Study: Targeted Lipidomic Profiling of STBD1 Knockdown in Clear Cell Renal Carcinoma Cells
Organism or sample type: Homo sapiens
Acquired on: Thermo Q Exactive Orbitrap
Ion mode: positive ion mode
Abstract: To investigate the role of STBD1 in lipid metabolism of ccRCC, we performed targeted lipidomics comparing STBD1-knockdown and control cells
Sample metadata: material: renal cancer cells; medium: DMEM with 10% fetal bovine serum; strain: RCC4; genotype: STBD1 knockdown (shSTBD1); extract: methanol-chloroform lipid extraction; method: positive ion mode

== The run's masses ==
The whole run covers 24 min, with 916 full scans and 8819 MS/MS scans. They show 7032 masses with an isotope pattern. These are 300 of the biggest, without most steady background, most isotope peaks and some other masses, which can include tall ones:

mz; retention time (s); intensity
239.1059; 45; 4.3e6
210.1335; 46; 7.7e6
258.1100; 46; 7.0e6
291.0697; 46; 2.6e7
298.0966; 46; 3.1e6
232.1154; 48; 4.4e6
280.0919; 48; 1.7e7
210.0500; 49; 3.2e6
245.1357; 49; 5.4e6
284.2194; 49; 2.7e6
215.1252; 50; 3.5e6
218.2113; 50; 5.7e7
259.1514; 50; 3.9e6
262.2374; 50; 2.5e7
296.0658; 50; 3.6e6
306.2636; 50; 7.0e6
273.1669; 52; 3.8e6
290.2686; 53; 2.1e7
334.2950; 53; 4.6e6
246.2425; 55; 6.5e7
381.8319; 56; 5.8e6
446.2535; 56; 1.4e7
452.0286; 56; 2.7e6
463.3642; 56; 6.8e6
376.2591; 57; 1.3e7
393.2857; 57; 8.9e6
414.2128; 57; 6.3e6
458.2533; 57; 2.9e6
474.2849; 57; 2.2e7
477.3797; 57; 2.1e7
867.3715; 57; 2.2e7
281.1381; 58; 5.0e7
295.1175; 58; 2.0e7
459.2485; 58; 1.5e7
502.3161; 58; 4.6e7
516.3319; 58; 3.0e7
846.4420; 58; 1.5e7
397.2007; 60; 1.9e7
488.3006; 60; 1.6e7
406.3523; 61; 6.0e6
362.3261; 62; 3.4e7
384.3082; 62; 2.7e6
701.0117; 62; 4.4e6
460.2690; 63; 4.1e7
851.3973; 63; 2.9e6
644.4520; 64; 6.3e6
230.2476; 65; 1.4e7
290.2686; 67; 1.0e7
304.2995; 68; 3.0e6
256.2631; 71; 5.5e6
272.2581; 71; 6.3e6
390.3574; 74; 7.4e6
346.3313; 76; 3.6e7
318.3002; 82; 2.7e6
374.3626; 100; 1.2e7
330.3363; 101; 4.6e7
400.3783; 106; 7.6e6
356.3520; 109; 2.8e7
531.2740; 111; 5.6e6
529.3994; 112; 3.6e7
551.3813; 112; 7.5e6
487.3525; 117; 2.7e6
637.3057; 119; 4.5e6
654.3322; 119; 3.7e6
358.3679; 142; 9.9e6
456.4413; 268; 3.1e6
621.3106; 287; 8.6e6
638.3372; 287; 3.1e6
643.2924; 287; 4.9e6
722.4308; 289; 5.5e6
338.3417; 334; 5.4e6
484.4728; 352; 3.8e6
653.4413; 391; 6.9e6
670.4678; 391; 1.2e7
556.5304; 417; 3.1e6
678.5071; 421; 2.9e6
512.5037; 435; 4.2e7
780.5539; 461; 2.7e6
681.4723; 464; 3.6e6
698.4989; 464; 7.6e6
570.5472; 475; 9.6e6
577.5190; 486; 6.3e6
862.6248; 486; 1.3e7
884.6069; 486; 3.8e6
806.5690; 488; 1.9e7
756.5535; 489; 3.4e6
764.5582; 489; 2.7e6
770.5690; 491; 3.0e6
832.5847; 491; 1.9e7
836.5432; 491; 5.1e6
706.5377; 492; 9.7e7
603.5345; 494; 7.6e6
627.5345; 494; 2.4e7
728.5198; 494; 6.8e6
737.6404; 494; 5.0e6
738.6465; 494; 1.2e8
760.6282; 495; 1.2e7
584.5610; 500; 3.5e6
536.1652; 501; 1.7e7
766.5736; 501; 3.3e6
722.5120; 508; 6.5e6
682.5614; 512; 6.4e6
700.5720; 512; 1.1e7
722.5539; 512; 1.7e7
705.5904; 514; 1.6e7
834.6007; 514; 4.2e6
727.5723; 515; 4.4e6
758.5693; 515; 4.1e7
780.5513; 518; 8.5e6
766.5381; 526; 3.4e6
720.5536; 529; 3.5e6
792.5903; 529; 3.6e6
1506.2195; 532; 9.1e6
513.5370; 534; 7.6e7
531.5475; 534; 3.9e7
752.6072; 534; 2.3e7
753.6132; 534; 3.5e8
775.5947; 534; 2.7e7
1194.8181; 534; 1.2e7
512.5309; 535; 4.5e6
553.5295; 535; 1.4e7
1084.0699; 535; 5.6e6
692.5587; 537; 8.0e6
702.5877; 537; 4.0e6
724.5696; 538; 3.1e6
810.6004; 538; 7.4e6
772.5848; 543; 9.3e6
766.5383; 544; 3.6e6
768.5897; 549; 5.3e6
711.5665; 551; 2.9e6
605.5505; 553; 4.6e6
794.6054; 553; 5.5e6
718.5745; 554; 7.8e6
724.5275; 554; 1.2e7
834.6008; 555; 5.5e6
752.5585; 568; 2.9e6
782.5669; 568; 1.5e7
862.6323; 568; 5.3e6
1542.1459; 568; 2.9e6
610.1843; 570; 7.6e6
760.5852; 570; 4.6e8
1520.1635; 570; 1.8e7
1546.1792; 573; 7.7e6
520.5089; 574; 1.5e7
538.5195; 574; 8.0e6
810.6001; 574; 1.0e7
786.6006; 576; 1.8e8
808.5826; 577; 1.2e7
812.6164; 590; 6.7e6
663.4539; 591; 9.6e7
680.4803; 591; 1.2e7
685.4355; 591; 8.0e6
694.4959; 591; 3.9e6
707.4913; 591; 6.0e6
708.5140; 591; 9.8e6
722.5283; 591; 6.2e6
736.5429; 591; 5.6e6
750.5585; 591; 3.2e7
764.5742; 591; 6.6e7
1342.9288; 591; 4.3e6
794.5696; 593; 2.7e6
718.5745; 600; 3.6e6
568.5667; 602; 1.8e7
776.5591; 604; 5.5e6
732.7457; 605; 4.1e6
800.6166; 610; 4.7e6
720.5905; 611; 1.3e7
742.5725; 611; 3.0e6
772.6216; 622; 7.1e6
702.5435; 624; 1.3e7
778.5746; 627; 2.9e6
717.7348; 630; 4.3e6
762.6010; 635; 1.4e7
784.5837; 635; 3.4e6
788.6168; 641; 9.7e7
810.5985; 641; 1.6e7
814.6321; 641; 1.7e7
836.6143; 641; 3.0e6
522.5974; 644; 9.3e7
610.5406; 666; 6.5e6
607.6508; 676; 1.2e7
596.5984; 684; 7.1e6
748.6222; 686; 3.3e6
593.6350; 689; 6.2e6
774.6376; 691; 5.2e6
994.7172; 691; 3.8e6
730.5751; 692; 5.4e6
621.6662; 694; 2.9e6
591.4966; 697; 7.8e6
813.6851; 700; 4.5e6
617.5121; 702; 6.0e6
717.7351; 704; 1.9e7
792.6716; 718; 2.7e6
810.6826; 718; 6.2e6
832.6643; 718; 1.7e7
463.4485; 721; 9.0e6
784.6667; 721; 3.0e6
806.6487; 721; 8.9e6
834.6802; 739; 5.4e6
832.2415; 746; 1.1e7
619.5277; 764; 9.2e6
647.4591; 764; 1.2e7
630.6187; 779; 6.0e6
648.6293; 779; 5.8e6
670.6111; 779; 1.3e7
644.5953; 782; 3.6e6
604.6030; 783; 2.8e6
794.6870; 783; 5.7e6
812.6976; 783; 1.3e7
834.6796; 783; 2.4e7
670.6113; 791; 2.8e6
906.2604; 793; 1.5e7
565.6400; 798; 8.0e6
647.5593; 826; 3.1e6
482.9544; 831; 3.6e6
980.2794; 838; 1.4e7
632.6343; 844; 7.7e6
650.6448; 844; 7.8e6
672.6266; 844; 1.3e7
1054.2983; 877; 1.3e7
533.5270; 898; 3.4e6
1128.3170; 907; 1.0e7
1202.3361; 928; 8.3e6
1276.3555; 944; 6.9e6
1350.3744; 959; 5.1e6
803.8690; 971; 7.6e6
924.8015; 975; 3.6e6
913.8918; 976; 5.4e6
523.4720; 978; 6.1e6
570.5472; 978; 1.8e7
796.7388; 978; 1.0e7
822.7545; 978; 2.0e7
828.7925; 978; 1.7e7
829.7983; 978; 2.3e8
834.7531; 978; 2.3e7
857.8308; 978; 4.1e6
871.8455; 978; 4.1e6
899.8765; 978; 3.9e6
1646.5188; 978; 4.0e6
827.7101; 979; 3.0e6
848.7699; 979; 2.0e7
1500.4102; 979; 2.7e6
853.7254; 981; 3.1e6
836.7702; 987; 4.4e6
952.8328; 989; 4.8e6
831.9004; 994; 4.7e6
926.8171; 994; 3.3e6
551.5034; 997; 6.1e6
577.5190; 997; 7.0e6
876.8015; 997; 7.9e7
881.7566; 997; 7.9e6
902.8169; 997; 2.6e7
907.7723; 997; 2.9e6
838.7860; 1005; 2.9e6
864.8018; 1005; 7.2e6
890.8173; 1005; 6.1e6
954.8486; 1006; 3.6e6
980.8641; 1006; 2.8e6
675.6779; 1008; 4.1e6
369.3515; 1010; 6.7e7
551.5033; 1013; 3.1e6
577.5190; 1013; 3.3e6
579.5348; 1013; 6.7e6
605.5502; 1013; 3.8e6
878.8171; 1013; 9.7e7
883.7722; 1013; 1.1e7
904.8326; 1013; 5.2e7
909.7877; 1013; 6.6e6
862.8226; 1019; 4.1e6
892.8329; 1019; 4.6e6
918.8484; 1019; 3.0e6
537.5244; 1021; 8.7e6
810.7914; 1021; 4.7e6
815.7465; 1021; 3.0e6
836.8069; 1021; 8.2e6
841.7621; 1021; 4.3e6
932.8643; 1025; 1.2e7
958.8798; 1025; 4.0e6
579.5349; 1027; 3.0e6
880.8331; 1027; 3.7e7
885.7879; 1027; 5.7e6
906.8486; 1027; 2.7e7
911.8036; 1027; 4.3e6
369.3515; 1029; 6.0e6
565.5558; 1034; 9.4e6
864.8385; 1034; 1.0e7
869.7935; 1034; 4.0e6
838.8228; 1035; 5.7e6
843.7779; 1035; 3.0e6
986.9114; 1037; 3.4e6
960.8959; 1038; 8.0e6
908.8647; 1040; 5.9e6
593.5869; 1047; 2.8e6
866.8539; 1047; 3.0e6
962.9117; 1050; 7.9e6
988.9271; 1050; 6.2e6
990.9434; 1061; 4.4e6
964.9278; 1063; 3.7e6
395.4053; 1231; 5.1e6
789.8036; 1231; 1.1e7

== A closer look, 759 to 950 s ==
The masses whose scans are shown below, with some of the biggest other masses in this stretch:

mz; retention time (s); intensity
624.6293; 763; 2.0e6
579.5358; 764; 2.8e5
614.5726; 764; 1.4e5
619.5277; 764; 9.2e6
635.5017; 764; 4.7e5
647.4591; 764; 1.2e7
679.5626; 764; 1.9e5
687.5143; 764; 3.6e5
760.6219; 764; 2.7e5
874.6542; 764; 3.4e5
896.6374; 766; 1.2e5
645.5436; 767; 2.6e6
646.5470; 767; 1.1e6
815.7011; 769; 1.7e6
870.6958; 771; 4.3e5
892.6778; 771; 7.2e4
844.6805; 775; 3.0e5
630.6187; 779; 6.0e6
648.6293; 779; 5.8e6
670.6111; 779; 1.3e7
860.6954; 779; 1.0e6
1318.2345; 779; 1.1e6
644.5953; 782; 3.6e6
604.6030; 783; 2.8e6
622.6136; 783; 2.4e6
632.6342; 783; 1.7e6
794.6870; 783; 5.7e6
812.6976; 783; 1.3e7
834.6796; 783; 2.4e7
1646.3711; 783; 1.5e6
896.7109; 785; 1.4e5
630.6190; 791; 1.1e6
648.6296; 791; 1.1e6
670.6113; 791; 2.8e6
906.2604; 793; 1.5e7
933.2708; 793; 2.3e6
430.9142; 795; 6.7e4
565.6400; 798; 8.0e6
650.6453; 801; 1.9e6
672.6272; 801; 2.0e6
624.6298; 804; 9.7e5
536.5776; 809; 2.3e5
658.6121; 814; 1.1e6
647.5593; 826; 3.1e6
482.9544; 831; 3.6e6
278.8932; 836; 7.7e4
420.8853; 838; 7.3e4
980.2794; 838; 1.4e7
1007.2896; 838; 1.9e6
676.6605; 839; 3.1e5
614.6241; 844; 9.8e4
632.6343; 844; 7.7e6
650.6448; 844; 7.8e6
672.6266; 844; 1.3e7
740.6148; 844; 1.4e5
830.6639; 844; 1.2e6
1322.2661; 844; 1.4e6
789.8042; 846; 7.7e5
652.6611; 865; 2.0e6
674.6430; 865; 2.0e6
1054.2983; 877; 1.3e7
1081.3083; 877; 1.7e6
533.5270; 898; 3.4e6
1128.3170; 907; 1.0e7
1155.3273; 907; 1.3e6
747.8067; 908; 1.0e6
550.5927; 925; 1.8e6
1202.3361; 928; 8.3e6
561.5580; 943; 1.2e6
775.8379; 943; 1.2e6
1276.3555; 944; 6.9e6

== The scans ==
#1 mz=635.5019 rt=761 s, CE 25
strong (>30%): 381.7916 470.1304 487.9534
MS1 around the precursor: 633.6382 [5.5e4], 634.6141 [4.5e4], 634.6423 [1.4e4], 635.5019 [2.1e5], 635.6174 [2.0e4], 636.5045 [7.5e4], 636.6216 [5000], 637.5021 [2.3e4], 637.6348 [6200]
Ion formula C37H72KO5+; adduct and structure open. Another ion of the same compound would help confirm this. Much of the strong signal is not assigned to this ion.

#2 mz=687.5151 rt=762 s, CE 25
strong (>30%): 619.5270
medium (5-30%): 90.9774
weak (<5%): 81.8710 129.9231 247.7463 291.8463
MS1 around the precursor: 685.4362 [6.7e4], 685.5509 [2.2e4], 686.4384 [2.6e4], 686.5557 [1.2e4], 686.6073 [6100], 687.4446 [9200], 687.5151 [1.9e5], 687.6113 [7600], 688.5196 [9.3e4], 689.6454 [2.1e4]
Likely inorganic or metal-containing ion.

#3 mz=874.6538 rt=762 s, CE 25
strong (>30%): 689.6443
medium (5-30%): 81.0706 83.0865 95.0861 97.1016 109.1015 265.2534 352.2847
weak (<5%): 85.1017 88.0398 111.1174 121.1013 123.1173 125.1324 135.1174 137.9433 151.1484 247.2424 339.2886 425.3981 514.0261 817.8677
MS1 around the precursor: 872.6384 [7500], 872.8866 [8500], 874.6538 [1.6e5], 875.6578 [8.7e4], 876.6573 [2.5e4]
Level 3: PS 42:1 | C48H92NO10P | [M+H]+.
Peak formulas, by exact mass: 81.0706 = C6H9+; 83.0865 = C6H11+; 95.0861 = C7H11+; 97.1016 = C7H13+; 109.1015 = C8H13+; 265.2534 = C18H33O+

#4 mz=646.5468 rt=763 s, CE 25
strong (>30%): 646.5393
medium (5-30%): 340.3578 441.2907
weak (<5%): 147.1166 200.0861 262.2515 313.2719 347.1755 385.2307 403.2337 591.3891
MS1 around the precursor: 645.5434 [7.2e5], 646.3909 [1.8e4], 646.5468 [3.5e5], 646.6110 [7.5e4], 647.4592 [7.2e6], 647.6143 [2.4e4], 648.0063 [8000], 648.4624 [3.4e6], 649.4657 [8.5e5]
Ion formula C39H74NaO5+; adduct and structure open. The selected precursor is its M+1 isotope peak.

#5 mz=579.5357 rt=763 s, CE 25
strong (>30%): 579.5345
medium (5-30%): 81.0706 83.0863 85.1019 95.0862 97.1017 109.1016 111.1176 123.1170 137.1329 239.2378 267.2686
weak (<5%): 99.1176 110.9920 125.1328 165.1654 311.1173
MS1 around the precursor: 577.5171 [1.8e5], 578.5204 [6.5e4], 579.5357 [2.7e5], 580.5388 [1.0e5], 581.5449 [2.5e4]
Likely formula C37H72O5 ([M+H-H2O]+, ion C37H71O4+). Likely class: Glycerolipids.
Peak formulas, by exact mass: 81.0706 = C6H9+; 83.0863 = C6H11+; 85.1019 = C6H13+; 95.0862 = C7H11+; 97.1017 = C7H13+; 99.1176 = C7H15+; 109.1016 = C8H13+; 111.1176 = C8H15+; 123.1170 = C9H15+; 125.1328 = C9H17+; 137.1329 = C10H17+; 165.1654 = C12H21+; 239.2378 = C16H31O+; 267.2686 = C18H35O+; 579.5345 = C37H71O4+ precursor

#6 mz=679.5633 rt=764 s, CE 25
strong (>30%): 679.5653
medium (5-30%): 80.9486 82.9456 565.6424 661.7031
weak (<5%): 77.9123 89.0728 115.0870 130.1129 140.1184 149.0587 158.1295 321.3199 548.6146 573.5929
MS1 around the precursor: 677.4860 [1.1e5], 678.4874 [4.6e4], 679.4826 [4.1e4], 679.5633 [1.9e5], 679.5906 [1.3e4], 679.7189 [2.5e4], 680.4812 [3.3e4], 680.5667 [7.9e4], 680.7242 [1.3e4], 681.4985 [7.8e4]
Likely inorganic or metal-containing ion.

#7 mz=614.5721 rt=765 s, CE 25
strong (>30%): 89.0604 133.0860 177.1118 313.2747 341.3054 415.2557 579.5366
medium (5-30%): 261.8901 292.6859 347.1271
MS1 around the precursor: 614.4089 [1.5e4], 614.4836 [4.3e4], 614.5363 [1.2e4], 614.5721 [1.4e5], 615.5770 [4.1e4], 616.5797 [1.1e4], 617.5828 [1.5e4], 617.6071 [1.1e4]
Elutes with scan 1, and together they fit one molecule, C37H72O5, as [M+K]+ there and [M+NH4]+ here. [M+NH4]+ of DG 16:0_18:0, C37H72O5 (rule-based lipid annotation). The spectrum gives chain length, not branching or attachment site.
Peak formulas, by exact mass: 313.2747 = C19H37O3+; 579.5366 = C37H71O4+

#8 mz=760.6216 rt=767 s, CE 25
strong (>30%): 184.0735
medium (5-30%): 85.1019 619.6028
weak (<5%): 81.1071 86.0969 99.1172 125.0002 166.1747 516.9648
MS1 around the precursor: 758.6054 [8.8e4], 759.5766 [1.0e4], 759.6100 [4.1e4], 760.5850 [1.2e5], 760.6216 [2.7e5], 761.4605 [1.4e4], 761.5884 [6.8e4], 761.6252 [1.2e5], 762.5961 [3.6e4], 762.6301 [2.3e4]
Ion formula C43H87NO7P+; adduct and structure open. Likely class: Glycerophospholipids.
Peak formulas, by exact mass: 85.1019 = C6H13+; 86.0969 = C5H12N+; 184.0735 = C5H15NO4P+

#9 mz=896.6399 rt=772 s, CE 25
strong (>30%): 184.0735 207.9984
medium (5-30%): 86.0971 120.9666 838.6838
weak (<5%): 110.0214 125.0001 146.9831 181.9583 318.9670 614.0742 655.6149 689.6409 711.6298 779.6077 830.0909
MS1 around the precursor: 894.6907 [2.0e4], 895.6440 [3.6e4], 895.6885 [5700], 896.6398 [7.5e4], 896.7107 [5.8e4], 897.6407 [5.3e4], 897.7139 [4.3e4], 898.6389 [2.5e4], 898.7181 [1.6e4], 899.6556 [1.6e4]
Comes out with scan 3, and together they fit one molecule, C48H92NO10P, as [M+H]+ there and [M+Na]+ here. The ion is then C48H92NNaO10P+.
Peak formulas, by exact mass: 86.0971 = C5H12N+; 207.9984 = C3H8NNaO6P+

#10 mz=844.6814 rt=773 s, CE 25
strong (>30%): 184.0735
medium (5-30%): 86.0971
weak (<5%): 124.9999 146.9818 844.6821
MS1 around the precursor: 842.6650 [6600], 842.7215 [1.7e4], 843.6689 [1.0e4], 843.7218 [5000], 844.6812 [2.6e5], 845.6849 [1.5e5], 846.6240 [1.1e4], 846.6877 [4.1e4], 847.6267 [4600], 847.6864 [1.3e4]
Likely formula C48H94NO8P ([M+H]+, ion C48H95NO8P+). Likely class: Glycerophospholipids.
Peak formulas, by exact mass: 86.0971 = C5H12N+; 184.0735 = C5H15NO4P+; 844.6821 = C48H95NO8P+ precursor

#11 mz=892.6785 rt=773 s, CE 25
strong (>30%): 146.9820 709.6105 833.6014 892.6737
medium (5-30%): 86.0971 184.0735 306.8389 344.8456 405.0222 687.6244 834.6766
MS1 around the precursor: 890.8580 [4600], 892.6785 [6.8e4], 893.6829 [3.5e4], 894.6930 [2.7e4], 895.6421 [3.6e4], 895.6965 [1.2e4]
Likely formula C50H96NO8P ([M+Na]+, ion C50H96NNaO8P+). Likely class: Glycerophospholipids.
Peak formulas, by exact mass: 86.0971 = C5H12N+; 146.9820 = C2H5NaO4P+; 892.6737 = C50H96NNaO8P+ precursor

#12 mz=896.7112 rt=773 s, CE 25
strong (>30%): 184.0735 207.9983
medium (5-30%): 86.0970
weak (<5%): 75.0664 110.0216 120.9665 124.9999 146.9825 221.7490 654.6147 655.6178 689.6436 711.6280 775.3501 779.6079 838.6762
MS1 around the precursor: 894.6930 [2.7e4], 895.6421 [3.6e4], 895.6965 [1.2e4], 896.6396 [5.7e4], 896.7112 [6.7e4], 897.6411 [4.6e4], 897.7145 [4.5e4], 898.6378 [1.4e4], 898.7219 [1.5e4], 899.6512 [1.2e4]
[M+H]+ of PC 44:3, C52H98NO8P (rule-based lipid annotation).
Peak formulas, by exact mass: 86.0970 = C5H12N+; 184.0735 = C5H15NO4P+

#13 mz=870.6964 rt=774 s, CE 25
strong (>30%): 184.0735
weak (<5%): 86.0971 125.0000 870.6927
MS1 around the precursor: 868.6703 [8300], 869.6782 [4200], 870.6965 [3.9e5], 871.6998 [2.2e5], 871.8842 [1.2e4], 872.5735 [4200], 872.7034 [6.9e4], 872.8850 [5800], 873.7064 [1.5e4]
Elutes with scan 11, and together they fit one molecule, C50H96NO8P, as [M+Na]+ there and [M+H]+ here. So this ion is probably C50H97NO8P+.
Peak formulas, by exact mass: 86.0971 = C5H12N+; 184.0735 = C5H15NO4P+; 870.6927 = C50H97NO8P+ precursor

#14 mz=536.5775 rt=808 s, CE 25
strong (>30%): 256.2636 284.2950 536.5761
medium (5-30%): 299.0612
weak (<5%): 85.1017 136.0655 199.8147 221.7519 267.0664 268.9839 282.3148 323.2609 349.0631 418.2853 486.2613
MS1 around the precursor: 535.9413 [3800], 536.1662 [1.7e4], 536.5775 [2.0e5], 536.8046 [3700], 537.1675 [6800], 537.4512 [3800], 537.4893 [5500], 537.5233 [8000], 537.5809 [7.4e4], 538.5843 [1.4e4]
Best ion formula, uncertain: C36H74NO+.

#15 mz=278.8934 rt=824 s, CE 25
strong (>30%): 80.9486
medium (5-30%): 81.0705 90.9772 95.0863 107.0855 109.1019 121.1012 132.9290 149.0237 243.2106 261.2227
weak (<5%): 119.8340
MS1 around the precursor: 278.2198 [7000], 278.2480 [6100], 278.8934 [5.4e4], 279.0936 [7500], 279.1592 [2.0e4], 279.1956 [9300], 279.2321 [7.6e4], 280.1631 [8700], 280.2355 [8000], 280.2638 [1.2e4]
Not annotated. The spectrum may be mixed.

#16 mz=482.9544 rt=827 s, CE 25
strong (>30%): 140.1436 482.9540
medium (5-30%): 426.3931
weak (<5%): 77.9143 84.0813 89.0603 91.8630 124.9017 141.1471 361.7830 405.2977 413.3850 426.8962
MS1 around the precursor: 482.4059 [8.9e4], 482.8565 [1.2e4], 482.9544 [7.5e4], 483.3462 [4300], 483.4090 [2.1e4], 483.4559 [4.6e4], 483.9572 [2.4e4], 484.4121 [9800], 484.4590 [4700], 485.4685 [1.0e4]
Likely multiply charged ion. Another ion of the same compound would help confirm this.

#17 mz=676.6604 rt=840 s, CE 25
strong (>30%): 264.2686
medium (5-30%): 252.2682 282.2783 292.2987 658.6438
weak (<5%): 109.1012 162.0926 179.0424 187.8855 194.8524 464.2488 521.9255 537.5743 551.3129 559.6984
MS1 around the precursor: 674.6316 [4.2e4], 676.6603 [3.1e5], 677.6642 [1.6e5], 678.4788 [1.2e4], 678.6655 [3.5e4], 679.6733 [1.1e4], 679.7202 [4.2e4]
Ion formula C44H86NO3+; adduct and structure open. This scan alone may not settle the call.

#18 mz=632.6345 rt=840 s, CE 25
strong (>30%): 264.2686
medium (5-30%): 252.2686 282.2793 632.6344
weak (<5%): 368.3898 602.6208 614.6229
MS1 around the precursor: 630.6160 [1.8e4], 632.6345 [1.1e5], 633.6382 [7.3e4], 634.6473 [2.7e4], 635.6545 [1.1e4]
Cer 18:1;O2/24:0, C42H83NO3, [M+H-H2O]+; ceramide by its class-specific fragments. Double-bond positions are not determined.

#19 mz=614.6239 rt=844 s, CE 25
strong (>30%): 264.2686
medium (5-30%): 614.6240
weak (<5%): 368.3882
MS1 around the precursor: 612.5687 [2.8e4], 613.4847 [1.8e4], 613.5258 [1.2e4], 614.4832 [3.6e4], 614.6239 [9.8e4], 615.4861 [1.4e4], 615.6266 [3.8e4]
Elutes with scan 18, and the two masses fit one molecule, C42H83NO3, as [M+H-H2O]+ there and [M+H-2H2O]+ here. The ion is then C42H80NO+.

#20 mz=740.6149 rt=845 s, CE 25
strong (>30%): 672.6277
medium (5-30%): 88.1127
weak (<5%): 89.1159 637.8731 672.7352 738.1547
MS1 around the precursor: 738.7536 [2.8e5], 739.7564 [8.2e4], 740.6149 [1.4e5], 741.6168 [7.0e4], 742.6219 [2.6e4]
Low-mass fragments fit 88.1127 C5H14N+. Ranked ion formulas (unconfirmed): C42H82N3O7+, score 0.15.

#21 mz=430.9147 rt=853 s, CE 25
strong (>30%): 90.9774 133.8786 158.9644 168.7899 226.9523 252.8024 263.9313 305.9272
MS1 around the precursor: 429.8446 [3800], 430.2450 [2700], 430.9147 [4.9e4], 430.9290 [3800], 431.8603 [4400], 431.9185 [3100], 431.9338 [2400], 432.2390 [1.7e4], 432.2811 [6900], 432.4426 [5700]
Likely salt cluster ion.

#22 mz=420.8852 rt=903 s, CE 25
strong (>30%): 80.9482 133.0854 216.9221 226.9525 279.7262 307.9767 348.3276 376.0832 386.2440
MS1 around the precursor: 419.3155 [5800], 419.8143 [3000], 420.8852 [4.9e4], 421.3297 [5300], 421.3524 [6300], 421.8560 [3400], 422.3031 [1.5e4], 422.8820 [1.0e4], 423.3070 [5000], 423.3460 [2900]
Likely inorganic or metal-containing ion. This scan alone may not settle the call.

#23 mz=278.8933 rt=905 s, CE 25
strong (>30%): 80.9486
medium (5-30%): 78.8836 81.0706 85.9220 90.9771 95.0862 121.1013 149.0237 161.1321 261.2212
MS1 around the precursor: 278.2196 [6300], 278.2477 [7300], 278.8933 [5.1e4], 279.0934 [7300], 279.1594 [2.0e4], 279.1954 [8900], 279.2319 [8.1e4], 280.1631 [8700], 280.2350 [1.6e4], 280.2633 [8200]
Unassigned. The spectrum may be mixed.

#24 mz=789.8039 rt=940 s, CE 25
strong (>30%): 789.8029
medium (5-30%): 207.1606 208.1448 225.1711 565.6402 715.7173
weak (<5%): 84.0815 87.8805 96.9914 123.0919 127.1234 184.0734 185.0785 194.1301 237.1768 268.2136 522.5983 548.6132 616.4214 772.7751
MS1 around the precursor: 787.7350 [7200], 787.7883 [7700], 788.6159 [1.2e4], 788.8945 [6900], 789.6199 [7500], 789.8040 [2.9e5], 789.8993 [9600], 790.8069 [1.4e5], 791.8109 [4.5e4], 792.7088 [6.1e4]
Low-mass fragments fit 127.1234 C7H15N2+, 123.0919 C7H11N2+, 84.0815 C5H10N+. Commonly read as 84.0815 (lysine or pipecolate immonium), though other structures fit.

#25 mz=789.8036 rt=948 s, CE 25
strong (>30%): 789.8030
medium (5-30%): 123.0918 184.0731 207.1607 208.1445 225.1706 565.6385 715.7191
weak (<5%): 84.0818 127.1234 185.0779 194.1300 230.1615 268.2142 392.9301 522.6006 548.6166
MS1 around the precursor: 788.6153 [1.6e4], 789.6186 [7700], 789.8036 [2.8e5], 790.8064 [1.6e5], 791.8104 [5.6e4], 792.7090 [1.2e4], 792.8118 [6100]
Low-mass fragments fit 127.1234 C7H15N2+, 123.0918 C7H11N2+.

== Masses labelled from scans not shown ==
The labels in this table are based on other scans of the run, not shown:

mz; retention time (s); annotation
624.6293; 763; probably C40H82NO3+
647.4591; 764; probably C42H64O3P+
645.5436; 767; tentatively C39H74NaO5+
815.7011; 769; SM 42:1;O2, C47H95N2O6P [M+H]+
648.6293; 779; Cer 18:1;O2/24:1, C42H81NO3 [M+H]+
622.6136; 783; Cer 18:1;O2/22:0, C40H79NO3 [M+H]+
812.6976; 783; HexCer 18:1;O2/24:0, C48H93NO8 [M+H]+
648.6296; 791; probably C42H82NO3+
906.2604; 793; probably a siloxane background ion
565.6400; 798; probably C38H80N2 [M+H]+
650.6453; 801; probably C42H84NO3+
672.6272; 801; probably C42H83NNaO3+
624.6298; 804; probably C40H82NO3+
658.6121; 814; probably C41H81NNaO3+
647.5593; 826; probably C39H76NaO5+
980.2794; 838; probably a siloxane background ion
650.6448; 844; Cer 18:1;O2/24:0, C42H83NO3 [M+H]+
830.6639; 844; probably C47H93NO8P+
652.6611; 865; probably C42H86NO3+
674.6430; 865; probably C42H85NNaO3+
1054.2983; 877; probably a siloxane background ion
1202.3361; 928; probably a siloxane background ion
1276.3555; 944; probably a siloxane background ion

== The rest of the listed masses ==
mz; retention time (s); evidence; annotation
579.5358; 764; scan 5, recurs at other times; probably C37H72O5 [M+H-H2O]+ (perhaps background, or a peak's tail)
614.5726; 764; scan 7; DG 16:0_18:0, C37H72O5 [M+NH4]+
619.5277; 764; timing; probably [M+Na]+ of the molecule that gives 614.5726 (DG 16:0_18:0)
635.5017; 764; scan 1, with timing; probably [M+K]+ of the molecule that gives 614.5726 (DG 16:0_18:0)
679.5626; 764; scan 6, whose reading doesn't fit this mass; not assigned
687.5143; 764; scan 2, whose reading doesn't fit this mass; not assigned
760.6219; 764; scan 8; C43H87NO7P+
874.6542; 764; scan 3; PS 42:1, C48H92NO10P [M+H]+
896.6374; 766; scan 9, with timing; probably [M+Na]+ of the molecule that gives 874.6542 (PS 42:1)
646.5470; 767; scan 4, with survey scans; probably an isotope peak of 645.5436
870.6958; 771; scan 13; probably C50H96NO8P [M+H]+
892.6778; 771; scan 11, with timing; probably [M+Na]+ of the molecule that gives 870.6958 (C50H96NO8P)
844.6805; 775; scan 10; probably C48H94NO8P [M+H]+
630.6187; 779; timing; probably [M+H-H2O]+ of the molecule that gives 648.6293 (Cer 18:1;O2/24:1)
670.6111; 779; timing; probably [M+Na]+ of the molecule that gives 648.6293 (Cer 18:1;O2/24:1)
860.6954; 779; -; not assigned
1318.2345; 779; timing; probably [2M+Na]+ of the molecule that gives 648.6293 (Cer 18:1;O2/24:1)
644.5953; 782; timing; probably [M+Na]+ of the molecule that gives 622.6136 (Cer 18:1;O2/22:0)
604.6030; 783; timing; probably [M+H-H2O]+ of the molecule that gives 622.6136 (Cer 18:1;O2/22:0)
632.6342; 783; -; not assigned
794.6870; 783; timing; probably [M+H-H2O]+ of the molecule that gives 812.6976 (HexCer 18:1;O2/24:0)
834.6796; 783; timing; probably [M+Na]+ of the molecule that gives 812.6976 (HexCer 18:1;O2/24:0)
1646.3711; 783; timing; probably [2M+Na]+ of the molecule that gives 812.6976 (HexCer 18:1;O2/24:0)
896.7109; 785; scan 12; PC 44:3, C52H98NO8P [M+H]+
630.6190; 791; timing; probably [M+H-H2O]+ of the molecule that gives 648.6296 (C42H81NO3)
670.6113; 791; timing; probably [M+Na]+ of the molecule that gives 648.6296 (C42H81NO3)
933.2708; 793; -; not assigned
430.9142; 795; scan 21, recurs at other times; probably a salt cluster ion (perhaps background, or a peak's tail)
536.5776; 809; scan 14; tentatively C36H74NO+
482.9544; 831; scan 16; probably a multiply charged ion
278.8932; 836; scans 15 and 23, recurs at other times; not assigned (perhaps background, or a peak's tail)
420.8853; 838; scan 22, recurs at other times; probably an inorganic or metal-containing ion (perhaps background, or a peak's tail)
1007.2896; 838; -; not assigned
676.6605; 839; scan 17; probably C44H86NO3+
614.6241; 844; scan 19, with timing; probably [M+H-2H2O]+ of the molecule that gives 650.6448 (Cer 18:1;O2/24:0)
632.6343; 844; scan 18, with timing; probably [M+H-H2O]+ of the molecule that gives 650.6448 (Cer 18:1;O2/24:0)
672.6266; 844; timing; probably [M+Na]+ of the molecule that gives 650.6448 (Cer 18:1;O2/24:0)
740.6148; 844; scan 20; not assigned
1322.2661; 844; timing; probably [2M+Na]+ of the molecule that gives 650.6448 (Cer 18:1;O2/24:0)
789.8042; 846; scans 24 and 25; not assigned
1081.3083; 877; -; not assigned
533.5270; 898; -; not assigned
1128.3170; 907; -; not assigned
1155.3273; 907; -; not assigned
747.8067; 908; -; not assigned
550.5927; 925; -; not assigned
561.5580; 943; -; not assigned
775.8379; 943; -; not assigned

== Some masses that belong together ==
- At 764 s, 2 masses probably come from one molecule, PS 42:1 (C48H92NO10P): 874.6542 [M+H]+ and 896.6374 [M+Na]+.
- At 764 s, 3 masses probably come from one molecule, DG 16:0_18:0 (C37H72O5): 614.5726 [M+NH4]+, 619.5277 [M+Na]+ and 635.5017 [M+K]+.
- At 771 s, 2 masses probably come from one molecule, C50H96NO8P: 870.6958 [M+H]+ and 892.6778 [M+Na]+.
- At 779 s, 4 masses probably come from one molecule, Cer 18:1;O2/24:1 (C42H81NO3): 648.6293 [M+H]+, 670.6111 [M+Na]+, 630.6187 [M+H-H2O]+ and 1318.2345 [2M+Na]+.
- At 783 s, 4 masses probably come from one molecule, HexCer 18:1;O2/24:0 (C48H93NO8): 812.6976 [M+H]+, 834.6796 [M+Na]+, 794.6870 [M+H-H2O]+ and 1646.3711 [2M+Na]+.
- At 783 s, 3 masses probably come from one molecule, Cer 18:1;O2/22:0 (C40H79NO3): 622.6136 [M+H]+, 644.5953 [M+Na]+ and 604.6030 [M+H-H2O]+.
- At 791 s, 3 masses probably come from one molecule, C42H81NO3: 648.6296 [M+H]+, 670.6113 [M+Na]+ and 630.6190 [M+H-H2O]+.
- At 844 s, 5 masses probably come from one molecule, Cer 18:1;O2/24:0 (C42H83NO3): 650.6448 [M+H]+, 672.6266 [M+Na]+, 632.6343 [M+H-H2O]+, 614.6241 [M+H-2H2O]+ and 1322.2661 [2M+Na]+.